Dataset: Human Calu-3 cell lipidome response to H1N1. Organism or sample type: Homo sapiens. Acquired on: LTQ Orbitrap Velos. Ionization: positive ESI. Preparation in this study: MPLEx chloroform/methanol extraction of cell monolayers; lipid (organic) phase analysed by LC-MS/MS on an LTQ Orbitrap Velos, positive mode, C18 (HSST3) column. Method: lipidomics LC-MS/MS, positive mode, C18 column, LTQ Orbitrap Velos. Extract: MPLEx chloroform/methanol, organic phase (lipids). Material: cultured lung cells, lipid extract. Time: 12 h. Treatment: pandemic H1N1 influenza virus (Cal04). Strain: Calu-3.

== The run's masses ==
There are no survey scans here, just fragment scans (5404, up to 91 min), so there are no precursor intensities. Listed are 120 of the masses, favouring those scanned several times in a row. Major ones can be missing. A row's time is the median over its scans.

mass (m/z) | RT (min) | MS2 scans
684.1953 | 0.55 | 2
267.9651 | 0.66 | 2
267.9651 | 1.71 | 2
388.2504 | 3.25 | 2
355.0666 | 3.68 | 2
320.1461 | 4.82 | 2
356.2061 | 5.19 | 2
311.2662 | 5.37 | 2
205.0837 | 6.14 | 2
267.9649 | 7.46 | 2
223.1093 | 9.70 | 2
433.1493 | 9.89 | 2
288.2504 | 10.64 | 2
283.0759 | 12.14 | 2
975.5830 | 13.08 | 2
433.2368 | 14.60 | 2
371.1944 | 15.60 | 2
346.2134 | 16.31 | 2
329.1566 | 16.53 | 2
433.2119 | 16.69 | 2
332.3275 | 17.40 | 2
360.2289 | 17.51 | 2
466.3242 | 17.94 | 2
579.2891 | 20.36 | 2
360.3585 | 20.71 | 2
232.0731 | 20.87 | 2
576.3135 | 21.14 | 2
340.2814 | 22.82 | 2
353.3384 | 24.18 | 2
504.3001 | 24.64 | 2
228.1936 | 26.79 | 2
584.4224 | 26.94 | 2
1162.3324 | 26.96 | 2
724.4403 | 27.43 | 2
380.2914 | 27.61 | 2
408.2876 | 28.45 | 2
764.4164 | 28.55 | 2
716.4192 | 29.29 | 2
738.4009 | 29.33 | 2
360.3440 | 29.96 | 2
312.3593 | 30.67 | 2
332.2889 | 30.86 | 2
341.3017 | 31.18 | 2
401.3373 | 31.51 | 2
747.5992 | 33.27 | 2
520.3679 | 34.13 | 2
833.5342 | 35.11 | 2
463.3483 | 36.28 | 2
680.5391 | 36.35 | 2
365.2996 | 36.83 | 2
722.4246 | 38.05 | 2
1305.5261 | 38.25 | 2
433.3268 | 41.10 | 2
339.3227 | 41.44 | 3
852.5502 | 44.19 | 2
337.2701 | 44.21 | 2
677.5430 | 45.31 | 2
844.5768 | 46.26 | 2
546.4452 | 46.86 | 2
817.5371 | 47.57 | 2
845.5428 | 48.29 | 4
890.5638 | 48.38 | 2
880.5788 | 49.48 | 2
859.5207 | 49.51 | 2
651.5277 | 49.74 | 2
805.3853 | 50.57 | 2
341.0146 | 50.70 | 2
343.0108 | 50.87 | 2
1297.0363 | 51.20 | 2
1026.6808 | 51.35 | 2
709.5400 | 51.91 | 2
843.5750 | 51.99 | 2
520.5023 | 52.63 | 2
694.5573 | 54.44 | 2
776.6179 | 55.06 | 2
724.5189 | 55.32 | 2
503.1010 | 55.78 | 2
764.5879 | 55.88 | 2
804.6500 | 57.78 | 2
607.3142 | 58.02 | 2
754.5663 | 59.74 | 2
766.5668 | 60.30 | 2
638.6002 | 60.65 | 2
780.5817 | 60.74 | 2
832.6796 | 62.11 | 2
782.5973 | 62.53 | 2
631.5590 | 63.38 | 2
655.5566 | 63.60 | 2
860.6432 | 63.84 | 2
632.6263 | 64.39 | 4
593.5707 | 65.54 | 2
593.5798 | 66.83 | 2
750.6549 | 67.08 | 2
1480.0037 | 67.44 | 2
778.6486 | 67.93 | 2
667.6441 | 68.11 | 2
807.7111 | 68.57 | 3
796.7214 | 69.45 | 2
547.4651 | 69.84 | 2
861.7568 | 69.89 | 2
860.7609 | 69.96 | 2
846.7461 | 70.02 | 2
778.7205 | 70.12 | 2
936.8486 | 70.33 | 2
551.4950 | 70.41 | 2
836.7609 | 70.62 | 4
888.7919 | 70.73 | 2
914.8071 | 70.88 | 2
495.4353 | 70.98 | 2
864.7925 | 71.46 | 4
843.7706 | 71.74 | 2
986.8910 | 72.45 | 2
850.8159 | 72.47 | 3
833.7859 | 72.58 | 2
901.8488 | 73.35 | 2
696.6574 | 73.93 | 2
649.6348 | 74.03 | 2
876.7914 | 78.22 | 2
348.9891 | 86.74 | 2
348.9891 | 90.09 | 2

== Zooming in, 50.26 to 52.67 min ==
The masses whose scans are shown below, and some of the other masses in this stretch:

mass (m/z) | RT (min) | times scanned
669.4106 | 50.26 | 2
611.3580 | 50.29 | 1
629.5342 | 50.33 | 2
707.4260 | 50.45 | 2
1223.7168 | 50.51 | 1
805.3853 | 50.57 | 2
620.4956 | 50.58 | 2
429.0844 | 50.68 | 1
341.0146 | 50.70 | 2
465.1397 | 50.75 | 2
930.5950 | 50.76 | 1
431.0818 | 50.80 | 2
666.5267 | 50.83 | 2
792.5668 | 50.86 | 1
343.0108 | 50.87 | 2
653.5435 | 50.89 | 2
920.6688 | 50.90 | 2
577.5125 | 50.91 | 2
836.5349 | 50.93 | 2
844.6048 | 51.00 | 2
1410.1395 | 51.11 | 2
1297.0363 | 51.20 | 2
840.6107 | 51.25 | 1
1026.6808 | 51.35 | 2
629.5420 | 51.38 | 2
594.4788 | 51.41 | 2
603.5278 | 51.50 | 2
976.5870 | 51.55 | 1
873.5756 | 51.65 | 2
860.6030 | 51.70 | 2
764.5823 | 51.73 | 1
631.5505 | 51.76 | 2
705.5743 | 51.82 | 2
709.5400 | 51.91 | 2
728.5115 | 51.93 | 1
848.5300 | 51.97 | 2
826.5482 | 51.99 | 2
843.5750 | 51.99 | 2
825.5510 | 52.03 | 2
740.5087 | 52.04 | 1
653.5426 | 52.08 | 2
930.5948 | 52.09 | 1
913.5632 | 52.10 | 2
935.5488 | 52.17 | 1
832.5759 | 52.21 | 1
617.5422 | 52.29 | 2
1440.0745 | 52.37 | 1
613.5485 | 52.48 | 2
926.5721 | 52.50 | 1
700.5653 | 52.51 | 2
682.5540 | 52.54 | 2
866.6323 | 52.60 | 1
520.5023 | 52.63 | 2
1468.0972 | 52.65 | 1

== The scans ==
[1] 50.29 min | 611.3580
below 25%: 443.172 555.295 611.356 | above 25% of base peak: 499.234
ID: Tentative composition C40H52O3P+. Estimated probability 0.66.
Peak assignments: 443.172 C28H28O3P+; 499.234 C32H36O3P+; 555.295 C36H44O3P+; 611.356 C40H52O3P+ precursor
Possible structures for C40H51O3P [M+H]+ (probability): CC(C)(C)c1ccc(OP(Oc2ccc(-c3ccccc3)cc2)Oc2ccc(C(C)(C)C)cc2C(C)(C)C)c(C(C)(C)C)c1 (in silico): 0.10; none of these: 0.90

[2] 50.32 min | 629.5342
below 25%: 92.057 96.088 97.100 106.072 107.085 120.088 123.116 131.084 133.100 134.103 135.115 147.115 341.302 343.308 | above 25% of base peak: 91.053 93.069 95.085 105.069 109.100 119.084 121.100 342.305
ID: Low-mass fragments fit 147.115 C11H15+, 135.115 C10H15+, 133.100 C10H13+, 131.084 C10H11+, 123.116 C9H15+, 121.100 C9H13+, 119.084 C9H11+, 109.100 C8H13+, 107.085 C8H11+, 105.069 C8H9+, 97.100 C7H13+, 95.085 C7H11+, 93.069 C7H9+, 91.053 C7H7+. Commonly read as 91.053 (benzyl or tropylium), though other structures fit. Candidate ion formulas, none certain: C43H69N2O+, score 0.09. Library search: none.

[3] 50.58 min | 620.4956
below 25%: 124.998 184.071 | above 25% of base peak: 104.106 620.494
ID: Lipid LPC O-26:1 (C34H70NO6P, [M+H]+); chains and positions are not fixed. Estimated probability 0.97.
Peak assignments: 104.106 C5H14NO+; 124.998 C2H6O4P+; 184.071 C5H15NO4P+; 620.494 C34H71NO6P+ precursor

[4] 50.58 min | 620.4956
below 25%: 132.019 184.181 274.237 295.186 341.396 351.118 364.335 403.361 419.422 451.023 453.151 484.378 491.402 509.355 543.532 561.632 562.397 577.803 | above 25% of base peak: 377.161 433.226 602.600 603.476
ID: Ion formula C34H71NO6P+; adduct and structure open. A better scan would help confirm this. Much of the strong signal is not assigned to this ion.

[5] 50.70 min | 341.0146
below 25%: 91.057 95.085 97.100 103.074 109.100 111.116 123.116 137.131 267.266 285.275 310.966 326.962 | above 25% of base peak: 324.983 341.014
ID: Low-mass fragments fit 123.116 C9H15+, 109.100 C8H13+, 97.100 C7H13+, 95.085 C7H11+. Candidate ion formulas, none certain: C10H15O9P2+, score 0.12. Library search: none.

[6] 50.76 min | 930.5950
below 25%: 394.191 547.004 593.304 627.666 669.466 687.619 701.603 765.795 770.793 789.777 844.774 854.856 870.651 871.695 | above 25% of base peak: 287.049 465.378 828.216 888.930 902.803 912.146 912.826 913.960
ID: Tentative composition C49H89NO13P+. Another ion of the same compound would help confirm this. Much of the strong signal is not assigned to this ion.

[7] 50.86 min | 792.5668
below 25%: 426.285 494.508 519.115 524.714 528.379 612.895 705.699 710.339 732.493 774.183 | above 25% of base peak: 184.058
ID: A weak lead: PS 36:0, C42H82NO10P, [M+H]+. Estimated probability 0.66.
Peak assignments: 184.058 C8H10NO4+

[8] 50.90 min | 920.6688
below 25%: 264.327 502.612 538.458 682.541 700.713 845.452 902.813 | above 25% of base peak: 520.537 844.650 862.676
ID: Tentative composition C48H94N3O13+. A better scan would help confirm this.

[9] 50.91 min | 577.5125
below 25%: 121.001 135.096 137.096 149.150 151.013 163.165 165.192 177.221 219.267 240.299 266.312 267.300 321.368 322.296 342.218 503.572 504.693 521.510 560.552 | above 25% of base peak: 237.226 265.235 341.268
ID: Ion formula C37H69O4+; adduct and structure open. A better scan would help confirm this.

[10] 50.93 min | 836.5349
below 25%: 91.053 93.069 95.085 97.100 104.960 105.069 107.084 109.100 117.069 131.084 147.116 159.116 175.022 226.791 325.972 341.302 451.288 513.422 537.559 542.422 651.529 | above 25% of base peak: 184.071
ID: C46H79NO10P+; most likely C46H78NO10P as [M+H]+. No structure assigned. Estimated probability 0.93. Class: Glycerophospholipids.
Peak assignments: 91.053 C7H7+; 93.069 C7H9+; 95.085 C7H11+; 97.100 C7H13+; 105.069 C8H9+; 107.084 C8H11+; 109.100 C8H13+; 117.069 C9H9+; 131.084 C10H11+; 147.116 C11H15+; 184.071 C5H15NO4P+; 341.302 C21H41O3+; 651.529 C43H71O4+

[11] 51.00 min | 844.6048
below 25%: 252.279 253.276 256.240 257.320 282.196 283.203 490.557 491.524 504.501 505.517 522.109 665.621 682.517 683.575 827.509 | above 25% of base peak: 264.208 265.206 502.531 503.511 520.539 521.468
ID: Tentative composition C46H86NO12+. A better scan would help confirm this.

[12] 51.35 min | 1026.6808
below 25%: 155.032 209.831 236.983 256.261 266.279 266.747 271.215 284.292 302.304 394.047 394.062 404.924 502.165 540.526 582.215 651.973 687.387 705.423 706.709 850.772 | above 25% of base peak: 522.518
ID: Tentative composition C52H100NO18+. Much of the strong signal is not assigned to this ion.

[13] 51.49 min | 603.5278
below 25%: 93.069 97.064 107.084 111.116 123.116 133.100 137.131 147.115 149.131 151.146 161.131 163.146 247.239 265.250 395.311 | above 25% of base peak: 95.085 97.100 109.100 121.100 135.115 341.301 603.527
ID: C39H71O4+; most likely C39H72O5 as [M+H-H2O]+. No structure assigned. Estimated probability 0.89.
Peak assignments: 93.069 C7H9+; 95.085 C7H11+; 97.064 C6H9O+; 97.100 C7H13+; 107.084 C8H11+; 109.100 C8H13+; 111.116 C8H15+; 121.100 C9H13+; 123.116 C9H15+; 133.100 C10H13+; 135.115 C10H15+; 137.131 C10H17+; 147.115 C11H15+; 149.131 C11H17+; 151.146 C11H19+; 161.131 C12H17+; 163.146 C12H19+; 247.239 C18H31+; 265.250 C18H33O+; 341.301 C21H41O3+; 395.311 C24H43O4+; 603.527 C39H71O4+ precursor

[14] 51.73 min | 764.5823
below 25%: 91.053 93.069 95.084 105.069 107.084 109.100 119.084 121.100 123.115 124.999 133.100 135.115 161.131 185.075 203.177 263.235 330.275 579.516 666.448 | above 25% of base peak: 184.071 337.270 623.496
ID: Low-mass fragments fit 133.100 C10H13+, 95.084 C7H11+. No formula scored well. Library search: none.

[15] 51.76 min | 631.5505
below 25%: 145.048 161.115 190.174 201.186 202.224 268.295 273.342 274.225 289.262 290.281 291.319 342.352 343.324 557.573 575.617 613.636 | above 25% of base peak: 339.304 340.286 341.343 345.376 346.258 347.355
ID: Low-mass fragments fit 161.115 C8H17O3+, 145.048 C6H9O4+. No formula scored well. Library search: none.

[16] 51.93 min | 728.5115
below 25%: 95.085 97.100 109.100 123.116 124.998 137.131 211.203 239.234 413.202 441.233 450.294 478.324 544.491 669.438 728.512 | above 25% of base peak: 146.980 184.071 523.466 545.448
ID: C38H76NNaO8P+; most likely C38H76NO8P as [M+Na]+. No structure assigned. Estimated probability 0.89.
Peak assignments: 146.980 C2H5NaO4P+; 523.466 C33H63O4+; 545.448 C33H62NaO4+; 669.438 C35H67NaO8P+; 728.512 C38H76NNaO8P+ precursor

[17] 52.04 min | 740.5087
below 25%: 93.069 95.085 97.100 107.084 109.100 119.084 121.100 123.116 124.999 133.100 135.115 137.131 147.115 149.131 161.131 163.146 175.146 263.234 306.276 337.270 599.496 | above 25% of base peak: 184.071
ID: Low-mass fragments fit 123.116 C9H15+, 109.100 C8H13+, 95.085 C7H11+. No formula scored well. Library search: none.

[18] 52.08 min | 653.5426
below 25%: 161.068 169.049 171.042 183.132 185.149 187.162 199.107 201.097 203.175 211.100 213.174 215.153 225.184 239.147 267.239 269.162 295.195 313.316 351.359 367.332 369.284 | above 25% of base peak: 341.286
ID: Ion formula C43H73O4+; adduct and structure open. A better scan would help confirm this.

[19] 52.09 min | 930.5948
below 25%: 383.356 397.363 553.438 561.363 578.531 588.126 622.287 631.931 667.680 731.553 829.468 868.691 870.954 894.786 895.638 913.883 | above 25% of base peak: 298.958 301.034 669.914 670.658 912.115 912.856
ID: Tentative composition C47H90NNaO13P+. Another ion of the same compound would help confirm this.

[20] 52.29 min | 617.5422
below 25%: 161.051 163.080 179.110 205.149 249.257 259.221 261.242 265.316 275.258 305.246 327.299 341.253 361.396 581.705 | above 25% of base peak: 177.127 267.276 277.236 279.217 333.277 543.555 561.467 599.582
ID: Ion formula C40H73O4+; adduct and structure open. A better scan would help confirm this.

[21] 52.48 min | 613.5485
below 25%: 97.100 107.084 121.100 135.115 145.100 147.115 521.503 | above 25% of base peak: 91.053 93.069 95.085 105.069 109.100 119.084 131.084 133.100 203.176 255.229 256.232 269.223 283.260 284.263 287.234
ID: Low-mass fragments fit 147.115 C11H15+, 145.100 C11H13+, 135.115 C10H15+, 133.100 C10H13+, 131.084 C10H11+, 121.100 C9H13+, 119.084 C9H11+, 109.100 C8H13+, 107.084 C8H11+, 105.069 C8H9+, 97.100 C7H13+, 95.085 C7H11+, 93.069 C7H9+, 91.053 C7H7+. Commonly read as 91.053 (benzyl or tropylium), though other structures fit. No formula scored well. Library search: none.

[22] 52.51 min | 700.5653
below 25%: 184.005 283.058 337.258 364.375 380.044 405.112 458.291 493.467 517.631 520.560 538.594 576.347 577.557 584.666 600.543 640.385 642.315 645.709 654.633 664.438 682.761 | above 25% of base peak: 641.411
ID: Tentative composition C40H78NO8+. Much of the strong signal is not assigned to this ion.

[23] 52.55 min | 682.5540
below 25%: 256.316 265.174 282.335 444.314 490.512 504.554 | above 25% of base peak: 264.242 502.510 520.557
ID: Ion formula C40H76NO7+; adduct and structure open. A better scan would help confirm this.

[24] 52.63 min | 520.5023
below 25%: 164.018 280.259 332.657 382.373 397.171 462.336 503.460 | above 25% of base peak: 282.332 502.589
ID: Ion formula C34H66NO2+; adduct and structure open. A better scan would help confirm this. Much of the strong signal is not assigned to this ion.

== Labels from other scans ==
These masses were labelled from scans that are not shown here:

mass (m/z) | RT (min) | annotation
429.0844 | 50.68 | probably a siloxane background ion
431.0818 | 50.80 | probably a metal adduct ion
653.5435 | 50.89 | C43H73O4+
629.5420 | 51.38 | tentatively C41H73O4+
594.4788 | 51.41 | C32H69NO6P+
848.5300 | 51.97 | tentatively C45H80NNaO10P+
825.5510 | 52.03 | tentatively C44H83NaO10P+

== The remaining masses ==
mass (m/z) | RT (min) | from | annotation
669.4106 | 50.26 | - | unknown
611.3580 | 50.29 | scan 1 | tentatively C40H52O3P+
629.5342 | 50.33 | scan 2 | unknown
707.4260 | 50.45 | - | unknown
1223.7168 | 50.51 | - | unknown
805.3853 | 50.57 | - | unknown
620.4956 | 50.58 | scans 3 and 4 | LPC O-26:1, C34H70NO6P [M+H]+
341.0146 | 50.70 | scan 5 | unknown
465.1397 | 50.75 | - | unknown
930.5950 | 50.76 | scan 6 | tentatively C49H89NO13P+ (the spectrum may be mixed)
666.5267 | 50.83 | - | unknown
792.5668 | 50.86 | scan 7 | tentatively PS 36:0, C42H82NO10P [M+H]+
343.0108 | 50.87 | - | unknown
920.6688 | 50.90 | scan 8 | tentatively C48H94N3O13+
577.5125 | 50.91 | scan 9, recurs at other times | probably C37H69O4+ (perhaps background, or a peak's tail)
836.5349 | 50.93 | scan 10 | probably C46H78NO10P [M+H]+
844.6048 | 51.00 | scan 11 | tentatively C46H86NO12+
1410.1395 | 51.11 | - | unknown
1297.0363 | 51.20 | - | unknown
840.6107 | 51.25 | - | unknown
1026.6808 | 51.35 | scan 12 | tentatively C52H100NO18+ (the spectrum may be mixed)
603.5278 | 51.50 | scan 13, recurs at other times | probably C39H72O5 [M+H-H2O]+ (perhaps background, or a peak's tail)
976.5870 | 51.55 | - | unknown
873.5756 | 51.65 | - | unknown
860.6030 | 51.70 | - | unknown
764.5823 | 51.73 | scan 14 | unknown
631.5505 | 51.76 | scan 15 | unknown
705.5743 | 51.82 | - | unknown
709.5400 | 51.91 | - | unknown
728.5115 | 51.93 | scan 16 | probably C38H76NO8P [M+Na]+
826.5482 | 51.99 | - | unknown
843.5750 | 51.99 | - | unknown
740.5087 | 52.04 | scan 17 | unknown
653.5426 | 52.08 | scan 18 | probably C43H73O4+
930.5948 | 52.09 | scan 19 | tentatively C47H90NNaO13P+
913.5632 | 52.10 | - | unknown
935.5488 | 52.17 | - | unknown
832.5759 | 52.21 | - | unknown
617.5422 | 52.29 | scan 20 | probably C40H73O4+
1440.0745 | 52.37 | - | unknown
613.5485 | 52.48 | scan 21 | unknown
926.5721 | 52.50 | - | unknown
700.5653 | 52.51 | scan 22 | tentatively C40H78NO8+ (the spectrum may be mixed)
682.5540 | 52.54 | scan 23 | probably C40H76NO7+
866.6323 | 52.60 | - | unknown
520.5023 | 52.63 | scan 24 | probably C34H66NO2+ (the spectrum may be mixed)
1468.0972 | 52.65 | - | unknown